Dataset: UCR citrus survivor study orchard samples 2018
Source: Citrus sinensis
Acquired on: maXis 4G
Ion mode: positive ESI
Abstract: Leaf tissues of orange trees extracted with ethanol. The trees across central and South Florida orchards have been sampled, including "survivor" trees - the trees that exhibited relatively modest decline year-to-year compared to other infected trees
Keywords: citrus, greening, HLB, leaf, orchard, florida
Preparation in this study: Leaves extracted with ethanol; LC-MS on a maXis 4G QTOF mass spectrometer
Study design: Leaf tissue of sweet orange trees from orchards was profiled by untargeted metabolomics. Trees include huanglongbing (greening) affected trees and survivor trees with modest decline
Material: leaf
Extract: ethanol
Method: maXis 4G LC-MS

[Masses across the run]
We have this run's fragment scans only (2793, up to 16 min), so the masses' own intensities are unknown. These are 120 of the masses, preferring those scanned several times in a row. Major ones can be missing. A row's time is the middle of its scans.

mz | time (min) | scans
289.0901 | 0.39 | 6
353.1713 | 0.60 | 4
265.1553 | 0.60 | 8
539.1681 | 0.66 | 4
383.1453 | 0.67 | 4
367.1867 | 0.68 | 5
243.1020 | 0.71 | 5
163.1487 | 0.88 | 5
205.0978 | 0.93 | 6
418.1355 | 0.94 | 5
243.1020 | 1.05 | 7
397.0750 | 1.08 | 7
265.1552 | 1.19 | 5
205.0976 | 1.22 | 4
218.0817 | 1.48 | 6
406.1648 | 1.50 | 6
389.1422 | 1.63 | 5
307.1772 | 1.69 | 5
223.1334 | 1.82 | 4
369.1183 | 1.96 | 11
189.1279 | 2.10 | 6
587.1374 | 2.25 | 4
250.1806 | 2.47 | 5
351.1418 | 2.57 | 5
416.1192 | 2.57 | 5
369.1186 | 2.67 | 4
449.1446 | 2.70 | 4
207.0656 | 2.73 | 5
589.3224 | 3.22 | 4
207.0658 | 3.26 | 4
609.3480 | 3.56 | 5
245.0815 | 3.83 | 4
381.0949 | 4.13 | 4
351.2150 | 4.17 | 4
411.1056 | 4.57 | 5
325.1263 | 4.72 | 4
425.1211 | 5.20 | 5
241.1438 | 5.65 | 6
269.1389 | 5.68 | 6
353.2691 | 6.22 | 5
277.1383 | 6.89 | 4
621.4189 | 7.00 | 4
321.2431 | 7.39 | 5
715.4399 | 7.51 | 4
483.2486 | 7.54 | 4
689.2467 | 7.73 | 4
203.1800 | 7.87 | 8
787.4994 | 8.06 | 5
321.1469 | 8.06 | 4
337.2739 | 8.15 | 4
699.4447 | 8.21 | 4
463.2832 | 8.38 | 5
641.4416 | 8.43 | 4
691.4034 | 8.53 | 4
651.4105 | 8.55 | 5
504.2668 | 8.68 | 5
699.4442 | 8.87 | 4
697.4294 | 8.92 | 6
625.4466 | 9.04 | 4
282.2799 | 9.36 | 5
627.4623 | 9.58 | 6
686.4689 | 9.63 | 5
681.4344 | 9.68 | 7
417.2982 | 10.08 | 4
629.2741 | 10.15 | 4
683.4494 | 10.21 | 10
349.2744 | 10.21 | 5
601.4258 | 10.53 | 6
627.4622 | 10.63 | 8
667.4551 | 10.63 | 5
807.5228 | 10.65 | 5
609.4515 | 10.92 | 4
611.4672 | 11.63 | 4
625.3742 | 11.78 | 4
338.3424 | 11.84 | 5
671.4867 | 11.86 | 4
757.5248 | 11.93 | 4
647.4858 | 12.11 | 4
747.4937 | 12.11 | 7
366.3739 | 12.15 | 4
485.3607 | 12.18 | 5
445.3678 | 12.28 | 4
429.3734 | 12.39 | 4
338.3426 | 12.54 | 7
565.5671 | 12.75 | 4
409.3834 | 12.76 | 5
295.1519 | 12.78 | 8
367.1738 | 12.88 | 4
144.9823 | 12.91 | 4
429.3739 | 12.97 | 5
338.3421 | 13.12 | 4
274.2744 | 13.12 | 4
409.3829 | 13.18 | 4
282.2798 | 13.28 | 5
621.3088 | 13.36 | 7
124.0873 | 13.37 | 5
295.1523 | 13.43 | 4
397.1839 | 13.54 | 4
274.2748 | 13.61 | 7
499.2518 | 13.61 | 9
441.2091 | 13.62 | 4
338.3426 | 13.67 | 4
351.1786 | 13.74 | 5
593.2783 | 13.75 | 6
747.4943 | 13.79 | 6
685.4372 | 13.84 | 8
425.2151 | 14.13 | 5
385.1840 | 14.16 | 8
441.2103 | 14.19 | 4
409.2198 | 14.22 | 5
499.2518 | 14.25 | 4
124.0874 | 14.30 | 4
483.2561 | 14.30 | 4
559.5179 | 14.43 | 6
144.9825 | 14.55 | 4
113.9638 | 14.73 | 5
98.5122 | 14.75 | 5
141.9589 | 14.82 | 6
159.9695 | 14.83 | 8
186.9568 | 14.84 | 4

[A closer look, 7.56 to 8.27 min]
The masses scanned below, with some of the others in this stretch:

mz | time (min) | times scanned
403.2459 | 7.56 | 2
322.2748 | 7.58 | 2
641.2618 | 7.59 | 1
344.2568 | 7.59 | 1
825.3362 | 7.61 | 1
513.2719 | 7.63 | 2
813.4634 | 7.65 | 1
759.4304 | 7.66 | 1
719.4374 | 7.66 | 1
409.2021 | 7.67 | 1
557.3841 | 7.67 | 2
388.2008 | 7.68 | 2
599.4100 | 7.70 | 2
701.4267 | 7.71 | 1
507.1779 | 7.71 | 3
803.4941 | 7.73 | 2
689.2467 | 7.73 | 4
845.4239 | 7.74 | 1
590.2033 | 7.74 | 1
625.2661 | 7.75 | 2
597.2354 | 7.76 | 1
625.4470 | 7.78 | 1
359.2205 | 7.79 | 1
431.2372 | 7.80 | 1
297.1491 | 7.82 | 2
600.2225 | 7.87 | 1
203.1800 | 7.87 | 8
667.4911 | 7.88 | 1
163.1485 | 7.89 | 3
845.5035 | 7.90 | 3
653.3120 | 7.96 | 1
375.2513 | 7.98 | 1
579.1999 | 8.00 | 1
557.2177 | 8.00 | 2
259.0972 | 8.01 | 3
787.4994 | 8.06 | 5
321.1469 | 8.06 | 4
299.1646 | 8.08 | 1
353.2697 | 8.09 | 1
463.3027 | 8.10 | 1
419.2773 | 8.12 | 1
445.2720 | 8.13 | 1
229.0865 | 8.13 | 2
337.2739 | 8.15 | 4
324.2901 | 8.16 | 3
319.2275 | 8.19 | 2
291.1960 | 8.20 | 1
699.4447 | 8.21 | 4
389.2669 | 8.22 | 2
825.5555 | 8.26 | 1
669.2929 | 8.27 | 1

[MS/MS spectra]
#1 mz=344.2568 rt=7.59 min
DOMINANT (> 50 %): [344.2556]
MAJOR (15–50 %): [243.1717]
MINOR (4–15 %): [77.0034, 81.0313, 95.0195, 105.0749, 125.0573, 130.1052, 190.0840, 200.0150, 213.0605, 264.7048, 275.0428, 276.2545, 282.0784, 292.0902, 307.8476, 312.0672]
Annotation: Tentative composition C20H35NNaO2+. Another ion of the same compound would help confirm this.

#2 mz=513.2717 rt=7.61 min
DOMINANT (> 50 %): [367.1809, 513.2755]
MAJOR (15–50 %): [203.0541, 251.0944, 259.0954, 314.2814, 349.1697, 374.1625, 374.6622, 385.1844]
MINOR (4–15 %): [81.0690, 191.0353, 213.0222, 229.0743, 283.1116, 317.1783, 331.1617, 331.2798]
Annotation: Not annotated.

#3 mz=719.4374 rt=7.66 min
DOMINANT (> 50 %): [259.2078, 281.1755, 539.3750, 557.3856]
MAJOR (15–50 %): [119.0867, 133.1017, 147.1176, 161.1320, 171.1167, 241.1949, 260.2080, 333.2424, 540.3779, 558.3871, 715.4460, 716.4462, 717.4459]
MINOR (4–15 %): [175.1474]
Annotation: Tentative composition C40H63O11+. This scan alone may not settle the call.
Possible structures for C40H62O11 [M+H]+ (probability): Hebelomic Acid F, CC(=O)OC1OC(C(C)(C)O)CCC1C1CCC2(C)C3=C(CCC12C)C1(C)CC(OC(=O)CC(C)(O)CC(=O)O)C(OC(C)=O)C(C)(C)C1CC3 (10%); something else (90%)
Fragment ions: 133.1017: C10H13+; 147.1176: C11H15+; 161.1320: C12H17+; 171.1167: C13H15+; 175.1474: C13H19+; 241.1949: C18H25+; 281.1755: C16H25O4+; 333.2424: C21H33O3+; 539.3750: C34H51O5+ (C6H12O6 lost); 557.3856: C34H53O6+ (C6H10O5 lost)

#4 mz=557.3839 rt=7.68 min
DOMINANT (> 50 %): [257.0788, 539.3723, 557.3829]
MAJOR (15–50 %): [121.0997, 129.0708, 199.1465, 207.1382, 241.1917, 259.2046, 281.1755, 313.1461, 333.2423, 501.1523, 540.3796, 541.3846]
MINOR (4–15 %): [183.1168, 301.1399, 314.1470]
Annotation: Tentative composition C34H53O6+.
Fragment ions: 129.0708: C10H9+; 183.1168: C14H15+; 207.1382: C13H19O2+; 281.1755: C16H25O4+; 333.2423: C21H33O3+; 539.3723: C34H51O5+ (H2O lost); 540.3796: C34H52O5+•; 557.3829: precursor

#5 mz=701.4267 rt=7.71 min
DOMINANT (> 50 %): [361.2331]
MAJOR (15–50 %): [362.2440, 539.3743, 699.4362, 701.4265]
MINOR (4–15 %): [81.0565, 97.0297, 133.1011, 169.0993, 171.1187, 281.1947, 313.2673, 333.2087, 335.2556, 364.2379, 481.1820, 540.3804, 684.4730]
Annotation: Tentative composition C40H61O10+. This scan alone may not settle the call. Some main peaks are unassigned, so the spectrum may be mixed.

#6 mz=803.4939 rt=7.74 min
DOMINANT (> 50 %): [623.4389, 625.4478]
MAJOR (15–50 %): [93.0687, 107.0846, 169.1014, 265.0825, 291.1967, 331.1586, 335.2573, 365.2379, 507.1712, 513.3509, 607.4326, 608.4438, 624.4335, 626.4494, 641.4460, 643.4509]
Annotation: Fragments with one fitting formula: 169.1014 C13H13+.

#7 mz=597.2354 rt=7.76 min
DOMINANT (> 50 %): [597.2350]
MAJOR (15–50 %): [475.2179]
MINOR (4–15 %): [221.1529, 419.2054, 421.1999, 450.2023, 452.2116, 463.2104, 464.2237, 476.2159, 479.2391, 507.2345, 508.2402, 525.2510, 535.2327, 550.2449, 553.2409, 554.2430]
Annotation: Unknown.

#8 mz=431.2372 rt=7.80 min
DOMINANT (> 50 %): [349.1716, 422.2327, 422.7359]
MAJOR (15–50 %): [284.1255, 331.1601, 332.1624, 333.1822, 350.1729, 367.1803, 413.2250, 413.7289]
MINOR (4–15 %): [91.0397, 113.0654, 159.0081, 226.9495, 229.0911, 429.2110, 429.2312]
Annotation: Precursor loses H2O to 413.2250. Fragments with one fitting formula: 91.0397 C3H7O3+.

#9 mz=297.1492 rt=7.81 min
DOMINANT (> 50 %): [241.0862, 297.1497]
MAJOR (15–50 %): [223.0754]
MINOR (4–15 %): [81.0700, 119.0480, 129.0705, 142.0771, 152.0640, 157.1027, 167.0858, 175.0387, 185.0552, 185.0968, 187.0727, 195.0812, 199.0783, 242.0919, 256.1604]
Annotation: Ion formula C19H21O3+; adduct and structure open.
Possible structures for C19H20O3 [M+H]+ (probability): CC(C)=CCc1c2c(cc3ccc(=O)oc13)C=CC(C)(C)O2 (7%); CC(C)=CCc1cc2ccc(=O)oc2c2c1OC(C)(C)C=C2 (3%); CC(C)=CCc1cc2cc3c(cc2oc1=O)OC(C)(C)C=C3 (3%); something else (87%)
Fragment ions: 81.0700: C6H9+; 129.0705: C10H9+ (C9H12O3 lost); 167.0858: C13H11+ (C6H10O3 lost); 175.0387: C10H7O3+ (C9H14 lost); 185.0968: C13H13O+ (C6H8O2 lost); 195.0812: C14H11O+ (C5H10O2 lost); 223.0754: C15H11O2+ (C4H10O lost); 241.0862: C15H13O3+ (C4H8 lost); 297.1497: precursor

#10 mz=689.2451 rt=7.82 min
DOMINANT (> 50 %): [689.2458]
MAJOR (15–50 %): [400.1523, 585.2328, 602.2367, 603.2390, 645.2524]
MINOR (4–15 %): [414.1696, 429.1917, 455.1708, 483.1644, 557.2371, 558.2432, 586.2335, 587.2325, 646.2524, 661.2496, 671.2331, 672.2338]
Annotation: C34H40F2N2O9P+ fits the precursor's mass; [M+H]+ of C34H39F2N2O9P. Structure not assigned.
Fragment ions: 585.2328: C31H36F2N2O5P+ (C3H4O4 lost); 645.2524: C33H40F2N2O7P+ (CO2 lost); 661.2496: C33H40F2N2O8P+ (CO lost); 671.2331: C34H38F2N2O8P+ (H2O lost); 689.2458: precursor

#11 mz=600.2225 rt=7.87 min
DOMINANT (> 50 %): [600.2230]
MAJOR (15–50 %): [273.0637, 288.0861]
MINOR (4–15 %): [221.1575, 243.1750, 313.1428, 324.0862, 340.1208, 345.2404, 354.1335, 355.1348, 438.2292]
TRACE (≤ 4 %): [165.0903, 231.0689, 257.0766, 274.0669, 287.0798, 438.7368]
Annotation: C34H34NO9+; most likely C34H33NO9 as [M+H]+. No structure assigned. Likely class: Quinolines and derivatives.
Possible structures for C34H33NO9 [M+H]+ (probability): C=CC(C)(C)c1c2c(c(O)c3ccc(=O)oc13)C(c1c(OC)cc(O)c3c(=O)c4ccc(O)c(OC)c4[nH]c13)CC(C)(C)O2 (in silico) (14%); something else (86%)
Fragment ions: 165.0903: C10H13O2+; 231.0689: C16H9NO+•; 243.1750: C17H23O+; 273.0637: C14H11NO5+•; 287.0798: C15H13NO5+•; 288.0861: C15H14NO5+; 313.1428: C19H21O4+; 324.0862: C18H14NO5+; 354.1335: C20H20NO5+; 600.2230: precursor

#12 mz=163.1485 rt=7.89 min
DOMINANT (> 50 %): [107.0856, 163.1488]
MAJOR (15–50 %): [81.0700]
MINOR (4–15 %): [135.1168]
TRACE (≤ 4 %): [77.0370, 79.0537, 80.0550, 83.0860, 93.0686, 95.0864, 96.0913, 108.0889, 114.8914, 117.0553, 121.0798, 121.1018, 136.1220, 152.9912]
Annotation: Ion formula C12H19+; adduct and structure open.
Fragment ions: 79.0537: C6H7+ (C6H12 lost); 81.0700: C6H9+ (C6H10 lost); 83.0860: C6H11+ (C6H8 lost); 95.0864: C7H11+ (C5H8 lost); 107.0856: C8H11+ (C4H8 lost); 121.1018: C9H13+ (C3H6 lost); 135.1168: C10H15+ (C2H4 lost); 163.1488: precursor

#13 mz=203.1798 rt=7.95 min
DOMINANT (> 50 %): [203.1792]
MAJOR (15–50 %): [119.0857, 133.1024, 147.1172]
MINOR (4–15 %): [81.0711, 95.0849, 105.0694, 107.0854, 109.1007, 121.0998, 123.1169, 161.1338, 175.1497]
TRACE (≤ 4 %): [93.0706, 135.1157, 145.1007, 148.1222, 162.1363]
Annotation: Ion formula C15H23+; adduct and structure open.
Fragment ions: 93.0706: C7H9+ (C8H14 lost); 95.0849: C7H11+ (C8H12 lost); 105.0694: C8H9+ (C7H14 lost); 107.0854: C8H11+ (C7H12 lost); 109.1007: C8H13+ (C7H10 lost); 119.0857: C9H11+ (C6H12 lost); 123.1169: C9H15+ (C6H8 lost); 145.1007: C11H13+ (C4H10 lost); 147.1172: C11H15+ (C4H8 lost); 203.1792: precursor

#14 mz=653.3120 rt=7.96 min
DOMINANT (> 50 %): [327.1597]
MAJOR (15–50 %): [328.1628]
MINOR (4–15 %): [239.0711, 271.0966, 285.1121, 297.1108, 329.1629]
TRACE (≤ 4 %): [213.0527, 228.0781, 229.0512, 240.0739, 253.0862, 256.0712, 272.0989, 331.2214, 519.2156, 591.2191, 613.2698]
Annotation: C40H45O8+; most likely C20H22O4 as [2M+H]+. No structure assigned. Another ion of the same compound would help confirm this.
Fragment ions: 239.0711: C15H11O3+; 271.0966: C16H15O4+; 285.1121: C17H17O4+; 327.1597: C20H23O4+

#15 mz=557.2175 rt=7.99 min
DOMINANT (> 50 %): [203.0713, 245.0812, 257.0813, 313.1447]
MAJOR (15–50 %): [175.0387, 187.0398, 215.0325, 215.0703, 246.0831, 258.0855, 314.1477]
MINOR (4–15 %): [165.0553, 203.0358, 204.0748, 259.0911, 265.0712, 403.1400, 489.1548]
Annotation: C33H33O8+; most likely C33H32O8 as [M+H]+. No structure assigned. Likely class: Coumarins and derivatives.
Possible structures for C33H32O8 [M+H]+ (probability): C=CC(C)(C)c1c2c(c(OC3c4c(ccc5ccc(=O)oc45)OC(C)(C)C3O)c3ccc(=O)oc13)C=CC(C)(C)O2 (19%); something else (81%)
Fragment ions: 165.0553: C9H9O3+; 175.0387: C10H7O3+; 187.0398: C11H7O3+; 203.0713: C12H11O3+; 215.0703: C13H11O3+; 245.0812: C14H13O4+; 257.0813: C15H13O4+; 265.0712: C13H13O6+; 313.1447: C19H21O4+; 403.1400: C21H23O8+ (C12H10 lost); 489.1548: C28H25O8+ (C5H8 lost)

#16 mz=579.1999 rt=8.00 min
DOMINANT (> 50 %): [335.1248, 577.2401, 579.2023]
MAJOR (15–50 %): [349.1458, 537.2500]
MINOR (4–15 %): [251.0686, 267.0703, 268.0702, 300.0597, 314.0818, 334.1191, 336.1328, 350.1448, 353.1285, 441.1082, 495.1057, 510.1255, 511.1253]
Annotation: Comes out with scan 15, and the two masses fit one molecule, C33H32O8, as [M+H]+ there and [M+Na]+ here. So this ion is probably C33H32NaO8+.

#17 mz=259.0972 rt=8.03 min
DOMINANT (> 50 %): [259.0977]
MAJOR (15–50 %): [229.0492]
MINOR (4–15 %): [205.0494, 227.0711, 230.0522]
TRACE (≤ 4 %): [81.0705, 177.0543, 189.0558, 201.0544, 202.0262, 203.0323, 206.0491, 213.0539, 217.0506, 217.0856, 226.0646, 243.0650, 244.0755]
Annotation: C15H15O4+; most likely C15H14O4 as [M+H]+. No structure assigned. Likely class: Coumarins and derivatives.
Possible structures for C15H14O4 [M+H]+ (probability): Xanthoxyletin, COc1c2c(cc3oc(=O)ccc13)OC(C)(C)C=C2 (24%); 5-Methoxyseselin, COc1cc2c(c3oc(=O)ccc13)C=CC(C)(C)O2 (7%); something else (69%)
Fragment ions: 81.0705: C6H9+ (C9H6O4 lost); 177.0543: C10H9O3+ (C5H6O lost); 201.0544: C12H9O3+ (C3H6O lost); 205.0494: C11H9O4+ (C4H6 lost); 213.0539: C13H9O3+ (C2H6O lost); 217.0506: C12H9O4+ (C3H6 lost); 217.0856: C13H13O3+ (C2H2O lost); 227.0711: C14H11O3+ (CH4O lost); 229.0492: C13H9O4+ (C2H6 lost); 243.0650: C14H11O4+ (CH4 lost); 259.0977: precursor

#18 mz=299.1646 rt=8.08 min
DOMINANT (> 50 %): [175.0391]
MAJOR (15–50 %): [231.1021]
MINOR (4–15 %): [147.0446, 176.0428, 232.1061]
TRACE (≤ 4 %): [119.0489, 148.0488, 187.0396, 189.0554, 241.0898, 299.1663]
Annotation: C19H23O3+; most likely C19H22O3 as [M+H]+. No structure assigned. Likely class: Coumarins and derivatives.
Possible structures for C19H22O3 [M+H]+ (probability): 8-(3',3'-dimethylallyl)-7-(3',3'-dimethylallyloxy)coumarin, CC(C)=CCOc1ccc2ccc(=O)oc2c1CC=C(C)C (26%); 7-(3-methylbut-2-enoxy)-6-(3-methylbut-2-enyl)chromen-2-one, CC(C)=CCOc1cc2oc(=O)ccc2cc1CC=C(C)C (4%); something else (70%)
Fragment ions: 147.0446: C9H7O2+ (C10H16O lost); 175.0391: C10H7O3+ (C9H16 lost); 231.1021: C14H15O3+ (C5H8 lost); 299.1663: precursor

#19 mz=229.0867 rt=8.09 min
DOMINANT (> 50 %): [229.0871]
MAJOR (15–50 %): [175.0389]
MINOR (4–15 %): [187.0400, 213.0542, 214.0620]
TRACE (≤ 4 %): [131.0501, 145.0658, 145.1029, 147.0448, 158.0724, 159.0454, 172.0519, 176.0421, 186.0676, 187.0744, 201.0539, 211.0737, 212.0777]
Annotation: C14H13O3+; most likely C14H12O3 as [M+H]+. No structure assigned.
Possible structures for C14H12O3 [M+H]+ (probability): Seselin, CC1(C)C=Cc2c(ccc3ccc(=O)oc23)O1 (19%); Xanthyletin, CC1(C)C=Cc2cc3ccc(=O)oc3cc2O1 (11%); something else (70%)
Fragment ions: 131.0501: C9H7O+ (C5H6O2 lost); 145.0658: C10H9O+ (C4H4O2 lost); 147.0448: C9H7O2+ (C5H6O lost); 175.0389: C10H7O3+ (C4H6 lost); 187.0400: C11H7O3+ (C3H6 lost); 201.0539: C12H9O3+ (C2H4 lost); 213.0542: C13H9O3+ (CH4 lost); 214.0620: C13H10O3+•; 229.0871: precursor

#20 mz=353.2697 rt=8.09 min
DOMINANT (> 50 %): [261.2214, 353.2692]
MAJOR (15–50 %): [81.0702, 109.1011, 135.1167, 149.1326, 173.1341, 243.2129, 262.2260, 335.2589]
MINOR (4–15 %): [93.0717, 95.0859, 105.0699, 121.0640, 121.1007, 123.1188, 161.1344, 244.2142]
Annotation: C21H37O4+; most likely C21H36O4 as [M+H]+. No structure assigned.
Fragment ions: 81.0702: C6H9+; 95.0859: C7H11+; 105.0699: C8H9+; 109.1011: C8H13+; 121.0640: C8H9O+; 121.1007: C9H13+; 135.1167: C10H15+; 149.1326: C11H17+; 261.2214: C18H29O+ (C3H8O3 lost); 335.2589: C21H35O3+ (H2O lost); 353.2692: precursor

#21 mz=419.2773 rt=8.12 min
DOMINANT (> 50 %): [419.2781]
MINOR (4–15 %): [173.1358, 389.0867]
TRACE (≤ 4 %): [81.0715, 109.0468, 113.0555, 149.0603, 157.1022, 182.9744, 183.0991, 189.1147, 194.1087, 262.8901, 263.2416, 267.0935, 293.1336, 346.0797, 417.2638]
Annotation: Tentative composition C23H40NaO5+. Another ion of the same compound would help confirm this.

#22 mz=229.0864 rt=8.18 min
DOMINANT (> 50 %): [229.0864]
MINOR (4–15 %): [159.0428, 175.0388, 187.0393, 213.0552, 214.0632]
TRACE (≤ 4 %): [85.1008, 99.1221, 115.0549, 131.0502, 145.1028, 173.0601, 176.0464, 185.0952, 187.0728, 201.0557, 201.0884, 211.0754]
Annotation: C14H13O3+; most likely C14H12O3 as [M+H]+. No structure assigned.
Possible structures for C14H12O3 [M+H]+ (probability): Seselin, CC1(C)C=Cc2c(ccc3ccc(=O)oc23)O1 (19%); Xanthyletin, CC1(C)C=Cc2cc3ccc(=O)oc3cc2O1 (11%); something else (70%)
Fragment ions: 115.0549: C9H7+ (C5H6O3 lost); 131.0502: C9H7O+ (C5H6O2 lost); 173.0601: C11H9O2+ (C3H4O lost); 175.0388: C10H7O3+ (C4H6 lost); 176.0464: C10H8O3+•; 187.0393: C11H7O3+ (C3H6 lost); 201.0557: C12H9O3+ (C2H4 lost); 211.0754: C14H11O2+ (H2O lost); 213.0552: C13H9O3+ (CH4 lost); 214.0632: C13H10O3+•; 229.0864: precursor

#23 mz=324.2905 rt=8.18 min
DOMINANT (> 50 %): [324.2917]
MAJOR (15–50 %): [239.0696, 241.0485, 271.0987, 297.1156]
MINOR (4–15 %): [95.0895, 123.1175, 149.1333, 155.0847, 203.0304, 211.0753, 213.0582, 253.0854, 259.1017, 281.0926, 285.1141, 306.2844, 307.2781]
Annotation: Tentative composition C20H38NO2+.

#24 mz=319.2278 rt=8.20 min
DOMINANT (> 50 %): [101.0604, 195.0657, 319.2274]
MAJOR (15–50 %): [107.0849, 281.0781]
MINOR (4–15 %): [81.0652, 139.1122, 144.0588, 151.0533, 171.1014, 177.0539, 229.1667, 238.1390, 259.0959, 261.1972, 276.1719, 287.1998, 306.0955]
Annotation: Ion formula C20H31O3+; adduct and structure open.
Fragment ions: 101.0604: C5H9O2+; 107.0849: C8H11+; 139.1122: C9H15O+ (C11H16O2 lost); 171.1014: C9H15O3+ (C11H16 lost); 177.0539: C10H9O3+ (C10H22 lost); 276.1719: C17H24O3+•; 287.1998: C19H27O2+ (CH4O lost); 319.2274: precursor

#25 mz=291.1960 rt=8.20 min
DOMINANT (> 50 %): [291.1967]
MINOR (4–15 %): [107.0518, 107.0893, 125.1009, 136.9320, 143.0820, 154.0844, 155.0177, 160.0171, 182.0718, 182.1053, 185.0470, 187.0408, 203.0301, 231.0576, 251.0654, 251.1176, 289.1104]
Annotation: Tentative composition C18H27O3+. Possibly formed in the source.

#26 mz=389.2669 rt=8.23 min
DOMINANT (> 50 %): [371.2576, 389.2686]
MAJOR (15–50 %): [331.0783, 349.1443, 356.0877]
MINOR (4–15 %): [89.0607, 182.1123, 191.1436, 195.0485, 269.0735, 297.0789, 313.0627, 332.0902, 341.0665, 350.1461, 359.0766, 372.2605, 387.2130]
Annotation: Tentative composition C22H38NaO4+. This scan alone may not settle the call.

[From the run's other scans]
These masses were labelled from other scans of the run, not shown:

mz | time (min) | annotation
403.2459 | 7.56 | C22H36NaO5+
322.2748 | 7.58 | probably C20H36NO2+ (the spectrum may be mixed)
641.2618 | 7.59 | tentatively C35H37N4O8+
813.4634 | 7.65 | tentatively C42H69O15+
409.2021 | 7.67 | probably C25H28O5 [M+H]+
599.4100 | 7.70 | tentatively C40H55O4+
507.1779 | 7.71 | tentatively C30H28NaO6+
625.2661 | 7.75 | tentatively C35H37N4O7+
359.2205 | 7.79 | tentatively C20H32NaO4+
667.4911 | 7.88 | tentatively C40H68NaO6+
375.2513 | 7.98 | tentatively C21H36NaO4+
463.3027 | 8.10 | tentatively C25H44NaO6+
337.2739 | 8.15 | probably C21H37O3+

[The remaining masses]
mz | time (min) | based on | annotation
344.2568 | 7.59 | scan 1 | tentatively C20H35NNaO2+
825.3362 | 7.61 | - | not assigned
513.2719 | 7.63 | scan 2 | not assigned
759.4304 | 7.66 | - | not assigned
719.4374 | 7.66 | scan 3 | tentatively C40H63O11+
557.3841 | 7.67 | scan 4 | tentatively C34H53O6+
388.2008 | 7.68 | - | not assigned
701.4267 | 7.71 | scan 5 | tentatively C40H61O10+ (the spectrum may be mixed)
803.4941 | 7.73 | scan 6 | not assigned
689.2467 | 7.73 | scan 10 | probably C34H39F2N2O9P [M+H]+
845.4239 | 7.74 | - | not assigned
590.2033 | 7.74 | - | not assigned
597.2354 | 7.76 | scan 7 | not assigned
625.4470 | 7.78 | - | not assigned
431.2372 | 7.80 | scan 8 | not assigned
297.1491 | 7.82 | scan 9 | C19H21O3+
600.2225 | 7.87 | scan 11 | probably C34H33NO9 [M+H]+
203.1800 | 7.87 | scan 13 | C15H23+
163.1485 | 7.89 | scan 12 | C12H19+
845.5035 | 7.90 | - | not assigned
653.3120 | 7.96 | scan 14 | probably C20H22O4 [2M+H]+
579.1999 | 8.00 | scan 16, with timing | probably [M+Na]+ of the molecule that gives 557.2177 (C33H32O8)
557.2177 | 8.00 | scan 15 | probably C33H32O8 [M+H]+
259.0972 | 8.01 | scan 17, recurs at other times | probably C15H14O4 [M+H]+ (perhaps background, or a peak's tail)
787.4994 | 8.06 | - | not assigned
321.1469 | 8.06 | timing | probably [M+Na]+ of the molecule that gives 299.1646 (C19H22O3)
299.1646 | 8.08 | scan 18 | probably C19H22O3 [M+H]+
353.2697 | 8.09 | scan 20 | probably C21H36O4 [M+H]+
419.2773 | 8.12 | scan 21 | tentatively C23H40NaO5+
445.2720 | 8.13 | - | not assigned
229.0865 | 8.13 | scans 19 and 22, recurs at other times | probably C14H12O3 [M+H]+ (perhaps background, or a peak's tail)
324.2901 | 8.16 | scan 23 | tentatively C20H38NO2+
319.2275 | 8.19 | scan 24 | C20H31O3+
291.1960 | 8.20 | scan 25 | tentatively C18H27O3+
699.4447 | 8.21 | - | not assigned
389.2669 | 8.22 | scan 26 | tentatively C22H38NaO4+
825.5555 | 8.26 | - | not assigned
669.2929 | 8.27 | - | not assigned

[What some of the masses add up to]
- At 8.00 min, 2 masses probably come from one molecule, C33H32O8: 557.2177 [M+H]+ and 579.1999 [M+Na]+.
- At 8.08 min, 2 masses probably come from one molecule, C19H22O3: 299.1646 [M+H]+ and 321.1469 [M+Na]+.